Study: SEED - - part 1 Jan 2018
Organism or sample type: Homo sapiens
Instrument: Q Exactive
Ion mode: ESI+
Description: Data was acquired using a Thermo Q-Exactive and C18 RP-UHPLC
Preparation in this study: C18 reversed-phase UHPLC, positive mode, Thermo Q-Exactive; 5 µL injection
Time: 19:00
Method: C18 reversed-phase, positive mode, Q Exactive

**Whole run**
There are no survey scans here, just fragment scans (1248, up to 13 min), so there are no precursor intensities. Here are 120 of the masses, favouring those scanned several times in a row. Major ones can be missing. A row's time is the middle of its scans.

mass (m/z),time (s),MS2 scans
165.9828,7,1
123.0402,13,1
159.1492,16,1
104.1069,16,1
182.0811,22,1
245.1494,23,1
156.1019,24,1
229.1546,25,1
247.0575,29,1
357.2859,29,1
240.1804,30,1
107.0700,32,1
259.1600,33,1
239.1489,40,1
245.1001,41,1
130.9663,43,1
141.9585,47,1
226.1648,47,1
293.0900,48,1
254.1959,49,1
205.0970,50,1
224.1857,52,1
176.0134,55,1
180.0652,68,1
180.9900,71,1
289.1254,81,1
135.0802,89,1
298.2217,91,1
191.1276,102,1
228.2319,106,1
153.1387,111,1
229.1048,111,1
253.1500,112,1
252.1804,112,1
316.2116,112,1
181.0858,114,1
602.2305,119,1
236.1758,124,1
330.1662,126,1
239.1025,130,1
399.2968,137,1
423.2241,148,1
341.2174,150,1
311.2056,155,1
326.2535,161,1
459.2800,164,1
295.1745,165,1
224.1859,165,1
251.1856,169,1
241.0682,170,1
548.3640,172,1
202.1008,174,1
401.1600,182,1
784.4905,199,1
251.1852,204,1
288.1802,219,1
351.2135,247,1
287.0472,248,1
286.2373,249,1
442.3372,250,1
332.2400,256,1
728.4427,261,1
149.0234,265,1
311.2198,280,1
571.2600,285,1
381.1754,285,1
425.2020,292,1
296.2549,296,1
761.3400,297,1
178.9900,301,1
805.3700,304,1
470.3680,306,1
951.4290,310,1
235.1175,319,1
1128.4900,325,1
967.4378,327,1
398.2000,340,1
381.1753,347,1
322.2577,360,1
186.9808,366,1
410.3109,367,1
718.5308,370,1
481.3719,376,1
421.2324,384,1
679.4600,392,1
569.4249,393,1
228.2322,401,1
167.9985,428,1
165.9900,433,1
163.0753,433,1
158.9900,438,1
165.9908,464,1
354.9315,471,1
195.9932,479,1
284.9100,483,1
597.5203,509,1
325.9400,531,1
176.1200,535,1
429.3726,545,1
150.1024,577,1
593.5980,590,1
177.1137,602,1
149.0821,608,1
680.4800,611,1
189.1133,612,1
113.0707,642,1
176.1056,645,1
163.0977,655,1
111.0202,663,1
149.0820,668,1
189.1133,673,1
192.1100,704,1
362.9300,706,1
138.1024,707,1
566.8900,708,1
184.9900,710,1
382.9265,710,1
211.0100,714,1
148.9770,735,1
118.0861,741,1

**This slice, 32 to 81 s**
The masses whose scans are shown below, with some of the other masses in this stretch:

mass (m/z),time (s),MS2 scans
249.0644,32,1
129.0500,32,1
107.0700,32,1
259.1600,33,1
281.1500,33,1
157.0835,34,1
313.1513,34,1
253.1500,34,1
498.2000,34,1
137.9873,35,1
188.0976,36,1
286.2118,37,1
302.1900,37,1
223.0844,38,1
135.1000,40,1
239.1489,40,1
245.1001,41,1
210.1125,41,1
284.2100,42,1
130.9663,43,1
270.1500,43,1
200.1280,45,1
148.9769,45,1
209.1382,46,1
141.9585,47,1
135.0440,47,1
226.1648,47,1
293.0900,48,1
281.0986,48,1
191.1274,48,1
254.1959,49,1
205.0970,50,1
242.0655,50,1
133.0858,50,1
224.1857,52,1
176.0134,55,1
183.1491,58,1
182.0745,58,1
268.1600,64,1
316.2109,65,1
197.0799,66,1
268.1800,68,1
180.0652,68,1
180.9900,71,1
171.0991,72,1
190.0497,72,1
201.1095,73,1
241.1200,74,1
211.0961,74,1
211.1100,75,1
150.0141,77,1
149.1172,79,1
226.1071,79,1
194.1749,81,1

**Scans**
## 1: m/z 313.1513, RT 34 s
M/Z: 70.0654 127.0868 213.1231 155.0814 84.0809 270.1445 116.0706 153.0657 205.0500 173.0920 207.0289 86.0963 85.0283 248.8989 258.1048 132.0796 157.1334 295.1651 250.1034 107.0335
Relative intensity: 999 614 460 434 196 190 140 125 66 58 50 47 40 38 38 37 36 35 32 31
Ion C13H21N4O5+, likely [M+H]+ of C13H20N4O5; structure open.
Chance of each structure for C13H20N4O5 [M+H]+: NC(=O)NCC(=O)N1CCCC1C(=O)N1CCCC1C(=O)O (in silico) 19% | none of these 81%
Peak formulas, by exact mass: 270.1445 C12H20N3O4+ (loss of HNCO) | 213.1231 C10H17N2O3+ | 205.0500 C11H9O4+ | 173.0920 C7H13N2O3+ | 155.0814 C7H11N2O2+ | 153.0657 C7H9N2O2+ | 127.0868 C6H11N2O+ | 116.0706 C5H10NO2+ | 86.0963 C5H12N+ | 85.0283 C4H5O2+ | 84.0809 C5H10N+ | 70.0654 C4H8N+

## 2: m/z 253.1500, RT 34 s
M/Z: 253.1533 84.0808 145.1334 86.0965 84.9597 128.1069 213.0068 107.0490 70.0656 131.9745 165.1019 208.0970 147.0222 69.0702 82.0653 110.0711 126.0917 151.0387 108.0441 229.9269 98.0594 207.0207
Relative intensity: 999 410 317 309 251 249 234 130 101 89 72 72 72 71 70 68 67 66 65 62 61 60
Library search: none. No confident formula. Small ions: 86.0965 C5H12N+, 84.0808 C5H10N+, 82.0653 C5H8N+, 70.0656 C4H8N+. Commonly read as 86.0965 (leucine or isoleucine immonium), 84.0808 (lysine or pipecolate immonium), 70.0656 (proline immonium), though other structures fit.

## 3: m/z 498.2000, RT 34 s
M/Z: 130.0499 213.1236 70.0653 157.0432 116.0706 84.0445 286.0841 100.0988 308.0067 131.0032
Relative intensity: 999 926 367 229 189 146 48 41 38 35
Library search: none. No confident formula. Small ions: 130.0499 C5H8NO3+, 116.0706 C5H10NO2+, 84.0445 C4H6NO+, 70.0653 C4H8N+. Commonly read as 70.0653 (proline immonium), though other structures fit.

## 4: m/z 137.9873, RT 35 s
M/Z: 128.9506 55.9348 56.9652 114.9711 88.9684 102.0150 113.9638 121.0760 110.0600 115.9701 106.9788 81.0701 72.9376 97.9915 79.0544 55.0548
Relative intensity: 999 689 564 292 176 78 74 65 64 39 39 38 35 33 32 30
Reads as inorganic or metal-containing ion.

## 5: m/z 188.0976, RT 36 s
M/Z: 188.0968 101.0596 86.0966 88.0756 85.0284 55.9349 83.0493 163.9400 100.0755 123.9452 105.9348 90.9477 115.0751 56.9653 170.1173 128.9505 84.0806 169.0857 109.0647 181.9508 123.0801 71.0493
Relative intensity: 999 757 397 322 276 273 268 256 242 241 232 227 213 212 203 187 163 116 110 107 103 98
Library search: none. No confident formula.

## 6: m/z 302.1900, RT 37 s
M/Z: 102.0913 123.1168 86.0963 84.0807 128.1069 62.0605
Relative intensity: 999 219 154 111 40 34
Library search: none. Tentative formulas, best first: C14H28N3O2S+ 0.68. Top candidate: [M+H]+ of C14H27N3O2S. If C14H28N3O2S+: peaks explained: 123.1168 C9H15+, 102.0913 C5H12NO+, 86.0963 C5H12N+, 84.0807 C5H10N+.

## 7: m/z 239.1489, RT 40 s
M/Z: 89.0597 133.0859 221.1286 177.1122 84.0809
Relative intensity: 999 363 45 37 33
[M+H]+ of C10H22O6; probably pentaethylene glycol, OCCOCCOCCOCCOCCO or a near isomer. Class: Organooxygen compounds.
Chance of each structure for C10H22O6 [M+H]+: pentaethylene glycol, OCCOCCOCCOCCOCCO 41% | none of these 59%
Peak formulas, by exact mass: 133.0859 C6H13O3+ | 89.0597 C4H9O2+

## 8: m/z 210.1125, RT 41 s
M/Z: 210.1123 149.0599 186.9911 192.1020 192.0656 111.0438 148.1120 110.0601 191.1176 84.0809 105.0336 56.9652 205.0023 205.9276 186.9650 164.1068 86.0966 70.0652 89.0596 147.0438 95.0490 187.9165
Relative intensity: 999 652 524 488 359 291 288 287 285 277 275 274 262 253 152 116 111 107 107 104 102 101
Ion C11H16NO3+, likely [M+H]+ of C11H15NO3; structure open.
Chance of each structure: Ethyl benzoylacetate, CCOC(=O)CC(=O)c1ccccc1 as [M+NH4]+ 10% | N,N-bis(2-hydroxyethyl)benzamide, O=C(c1ccccc1)N(CCO)CCO as [M+H]+ 7% | none of these 83%
Peak formulas, by exact mass: 210.1123 precursor | 192.1020 C11H14NO2+ (loss of H2O) | 164.1068 C10H14NO+ (loss of CH2O2) | 149.0599 C9H9O2+ (loss of C2H7NO) | 148.1120 C10H14N+ (loss of CH2O3) | 147.0438 C9H7O2+ | 111.0438 C6H7O2+ (loss of C5H9NO) | 110.0601 C6H8NO+ | 105.0336 C7H5O+ | 95.0490 C6H7O+ | 86.0966 C5H12N+ | 84.0809 C5H10N+ | 70.0652 C4H8N+

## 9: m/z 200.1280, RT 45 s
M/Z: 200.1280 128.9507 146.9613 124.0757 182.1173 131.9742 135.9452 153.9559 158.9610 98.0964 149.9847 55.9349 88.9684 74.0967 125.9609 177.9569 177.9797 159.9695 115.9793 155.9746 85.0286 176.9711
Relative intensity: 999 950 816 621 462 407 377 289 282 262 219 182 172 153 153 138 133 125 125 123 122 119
Best ion formula, uncertain: C10H18NO3+. Possibly formed in the source. Some main peaks are unassigned, so the spectrum may be mixed.

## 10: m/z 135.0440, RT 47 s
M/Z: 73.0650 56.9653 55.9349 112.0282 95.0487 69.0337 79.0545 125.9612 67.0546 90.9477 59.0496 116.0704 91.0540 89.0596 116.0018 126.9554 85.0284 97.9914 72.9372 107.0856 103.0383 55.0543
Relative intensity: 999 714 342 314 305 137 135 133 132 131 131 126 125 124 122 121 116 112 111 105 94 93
Best ion formula, uncertain: C8H7O2+. A better scan would help confirm this.

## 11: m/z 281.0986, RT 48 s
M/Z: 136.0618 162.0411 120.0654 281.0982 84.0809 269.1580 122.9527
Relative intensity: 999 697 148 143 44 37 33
[M+H]+ of C10H12N6O4; best candidate, uncertain: 3-hydroxy-2-(7H-purin-6-ylcarbamoylamino)butanoic acid, CC(O)C(NC(=O)Nc1ncnc2nc[nH]c12)C(=O)O.
Chance of each structure for C10H12N6O4 [M+H]+: 3-hydroxy-2-(7H-purin-6-ylcarbamoylamino)butanoic acid, CC(O)C(NC(=O)Nc1ncnc2nc[nH]c12)C(=O)O 66% | none of these 34%
Peak formulas, by exact mass: 281.0982 precursor | 162.0411 C6H4N5O+ | 136.0618 C5H6N5+ | 120.0654 C4H10NO3+ | 84.0809 C5H10N+

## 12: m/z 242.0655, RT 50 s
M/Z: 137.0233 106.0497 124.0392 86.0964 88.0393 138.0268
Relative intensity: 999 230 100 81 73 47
[M+H]+ of C10H11NO6; best candidate, uncertain: N-(2,3-Dihydroxybenzoyl)-serine, O=C(NC(CO)C(=O)O)c1cccc(O)c1O.
Chance of each structure for C10H11NO6 [M+H]+: N-(2,3-Dihydroxybenzoyl)-serine, O=C(NC(CO)C(=O)O)c1cccc(O)c1O 51% | 2-[(2,4-dihydroxybenzoyl)amino]-3-hydroxypropanoic acid, O=C(NC(CO)C(=O)O)c1ccc(O)cc1O 14% | 2-[(2,6-dihydroxybenzoyl)amino]-3-hydroxypropanoic acid, O=C(NC(CO)C(=O)O)c1c(O)cccc1O 7% | none of these 28%
Peak formulas, by exact mass: 137.0233 C7H5O3+ | 124.0392 C6H6NO2+ | 106.0497 C3H8NO3+ | 88.0393 C3H6NO2+

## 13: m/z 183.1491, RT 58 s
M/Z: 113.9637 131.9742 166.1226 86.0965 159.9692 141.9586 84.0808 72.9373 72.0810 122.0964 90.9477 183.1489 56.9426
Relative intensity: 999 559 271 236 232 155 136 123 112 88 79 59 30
Best ion formula, uncertain: C10H19N2O+. The call may need more than this one scan. Some main peaks are unassigned, so the spectrum may be mixed.

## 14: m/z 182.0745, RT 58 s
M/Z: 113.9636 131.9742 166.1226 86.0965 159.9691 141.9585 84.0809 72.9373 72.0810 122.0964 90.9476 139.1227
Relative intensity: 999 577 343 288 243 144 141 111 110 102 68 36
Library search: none. No confident formula. Small ions: 122.0964 C8H12N+.

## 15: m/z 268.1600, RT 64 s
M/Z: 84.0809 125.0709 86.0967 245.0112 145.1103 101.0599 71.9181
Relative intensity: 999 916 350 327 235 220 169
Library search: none. No confident formula.

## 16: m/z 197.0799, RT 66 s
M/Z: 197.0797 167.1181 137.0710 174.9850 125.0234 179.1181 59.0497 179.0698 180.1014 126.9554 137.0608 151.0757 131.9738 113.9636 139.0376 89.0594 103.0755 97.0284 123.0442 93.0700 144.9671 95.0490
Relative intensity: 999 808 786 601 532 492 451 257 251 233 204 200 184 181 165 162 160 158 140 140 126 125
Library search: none. No confident formula. Neutral losses: H2O to 179.0698. Small ions: 137.0710 C7H9N2O+, 125.0234 C6H5O3+, 123.0442 C7H7O2+, 103.0755 C5H11O2+, 97.0284 C5H5O2+, 93.0700 C7H9+, 89.0594 C4H9O2+, 59.0497 C3H7O+. Commonly read as 89.0594 (polyethylene glycol unit), though other structures fit.

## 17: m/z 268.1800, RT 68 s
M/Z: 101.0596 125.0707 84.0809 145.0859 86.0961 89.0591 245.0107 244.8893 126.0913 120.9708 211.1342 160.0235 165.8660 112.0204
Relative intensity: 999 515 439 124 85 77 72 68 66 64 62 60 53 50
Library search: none. No confident formula. Small ions: 89.0591 C4H9O2+, 86.0961 C5H12N+, 84.0809 C5H10N+. Commonly read as 84.0809 (lysine or pipecolate immonium), though other structures fit.

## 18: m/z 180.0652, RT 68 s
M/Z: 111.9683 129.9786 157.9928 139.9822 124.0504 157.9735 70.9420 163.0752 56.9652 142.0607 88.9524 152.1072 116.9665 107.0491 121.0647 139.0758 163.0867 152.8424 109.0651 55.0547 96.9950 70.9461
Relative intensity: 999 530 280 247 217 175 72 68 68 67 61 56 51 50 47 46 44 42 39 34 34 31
Best ion formula, uncertain: C9H10NO3+. Some main peaks are unassigned, so the spectrum may be mixed.

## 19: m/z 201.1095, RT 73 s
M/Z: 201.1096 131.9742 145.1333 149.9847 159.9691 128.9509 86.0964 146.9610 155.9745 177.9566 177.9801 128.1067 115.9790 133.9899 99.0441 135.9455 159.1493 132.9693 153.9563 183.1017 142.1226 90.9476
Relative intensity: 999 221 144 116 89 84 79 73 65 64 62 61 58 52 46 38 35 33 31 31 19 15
Reads as inorganic or metal-containing ion.

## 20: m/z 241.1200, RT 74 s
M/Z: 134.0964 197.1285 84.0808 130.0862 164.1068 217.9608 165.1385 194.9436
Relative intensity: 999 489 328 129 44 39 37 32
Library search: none. No confident formula. Small ions: 134.0964 C9H12N+, 84.0808 C5H10N+. Commonly read as 84.0808 (lysine or pipecolate immonium), though other structures fit.

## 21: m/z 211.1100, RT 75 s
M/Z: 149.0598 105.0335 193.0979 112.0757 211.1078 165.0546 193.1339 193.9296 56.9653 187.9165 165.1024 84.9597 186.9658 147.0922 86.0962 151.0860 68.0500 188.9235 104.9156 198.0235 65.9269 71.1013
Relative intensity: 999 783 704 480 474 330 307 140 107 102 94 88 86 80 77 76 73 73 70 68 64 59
Best ion formula, uncertain: C10H15N2O3+.
Peak formulas, by exact mass: 211.1078 precursor | 193.0979 C10H13N2O2+ (loss of H2O) | 165.1024 C9H13N2O+ (loss of CH2O2) | 165.0546 C9H9O3+ (loss of CH6N2) | 151.0860 C8H11N2O+ (loss of C2H4O2) | 149.0598 C9H9O2+ (loss of CH6N2O) | 147.0922 C9H11N2+ (loss of CH2O2 + H2O) | 112.0757 C6H10NO+ (loss of C4H5NO2) | 105.0335 C7H5O+ | 86.0962 C5H12N+ | 68.0500 C4H6N+

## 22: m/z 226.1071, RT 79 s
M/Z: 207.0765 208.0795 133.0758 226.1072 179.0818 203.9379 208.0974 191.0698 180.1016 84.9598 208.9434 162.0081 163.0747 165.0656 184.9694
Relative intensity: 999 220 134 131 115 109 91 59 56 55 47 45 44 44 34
Composition C11H16NO4+; not identified further. A better scan would help confirm this. Some main peaks are unassigned, so the spectrum may be mixed.

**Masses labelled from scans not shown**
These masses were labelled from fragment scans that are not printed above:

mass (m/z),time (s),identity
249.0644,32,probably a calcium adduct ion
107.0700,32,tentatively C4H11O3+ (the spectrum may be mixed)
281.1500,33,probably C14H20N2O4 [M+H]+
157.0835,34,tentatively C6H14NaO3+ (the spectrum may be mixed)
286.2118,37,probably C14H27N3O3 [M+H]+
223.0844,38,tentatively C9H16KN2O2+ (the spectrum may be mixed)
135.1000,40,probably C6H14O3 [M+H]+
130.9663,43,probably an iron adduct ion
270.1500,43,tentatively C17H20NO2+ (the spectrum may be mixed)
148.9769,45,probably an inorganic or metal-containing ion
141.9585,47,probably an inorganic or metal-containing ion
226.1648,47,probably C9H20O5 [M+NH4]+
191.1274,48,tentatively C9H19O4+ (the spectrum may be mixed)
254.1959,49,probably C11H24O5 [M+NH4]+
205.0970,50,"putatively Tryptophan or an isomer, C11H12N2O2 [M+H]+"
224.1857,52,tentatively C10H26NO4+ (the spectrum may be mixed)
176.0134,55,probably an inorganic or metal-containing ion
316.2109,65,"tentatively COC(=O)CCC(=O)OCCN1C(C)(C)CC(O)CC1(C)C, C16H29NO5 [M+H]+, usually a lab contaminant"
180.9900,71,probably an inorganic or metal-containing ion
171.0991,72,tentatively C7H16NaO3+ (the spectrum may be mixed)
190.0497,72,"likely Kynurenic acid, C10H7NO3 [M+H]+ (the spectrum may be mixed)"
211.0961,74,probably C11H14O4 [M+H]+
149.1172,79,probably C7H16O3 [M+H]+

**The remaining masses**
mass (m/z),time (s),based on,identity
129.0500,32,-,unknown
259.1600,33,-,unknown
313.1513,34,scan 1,probably C13H20N4O5 [M+H]+
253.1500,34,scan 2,unknown
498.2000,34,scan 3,unknown
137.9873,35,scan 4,probably an inorganic or metal-containing ion
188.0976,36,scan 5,unknown
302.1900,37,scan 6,unknown
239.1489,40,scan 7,"likely pentaethylene glycol or an isomer, C10H22O6 [M+H]+, usually a lab contaminant"
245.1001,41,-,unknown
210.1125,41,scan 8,probably C11H15NO3 [M+H]+
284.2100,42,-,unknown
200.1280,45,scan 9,tentatively C10H18NO3+ (the spectrum may be mixed)
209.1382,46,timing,probably [M+H]+ of the molecule that gives 226.1648 (C9H20O5)
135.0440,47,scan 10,tentatively C8H7O2+
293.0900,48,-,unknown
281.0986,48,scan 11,"tentatively 3-hydroxy-2-(7H-purin-6-ylcarbamoylamino)butanoic acid, C10H12N6O4 [M+H]+"
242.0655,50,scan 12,"tentatively N-(2,3-Dihydroxybenzoyl)-serine, C10H11NO6 [M+H]+"
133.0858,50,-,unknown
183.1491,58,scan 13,tentatively C10H19N2O+ (the spectrum may be mixed)
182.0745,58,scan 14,unknown
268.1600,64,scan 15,unknown
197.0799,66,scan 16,unknown
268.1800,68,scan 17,unknown
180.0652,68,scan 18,tentatively C9H10NO3+ (the spectrum may be mixed)
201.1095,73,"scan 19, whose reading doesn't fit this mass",unknown
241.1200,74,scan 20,unknown
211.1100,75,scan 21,tentatively C10H15N2O3+
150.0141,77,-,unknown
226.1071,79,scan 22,probably C11H16NO4+ (the spectrum may be mixed)
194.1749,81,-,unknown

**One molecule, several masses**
- At 47 s, 2 masses probably come from one molecule, C9H20O5: 226.1648 [M+NH4]+ and 209.1382 [M+H]+.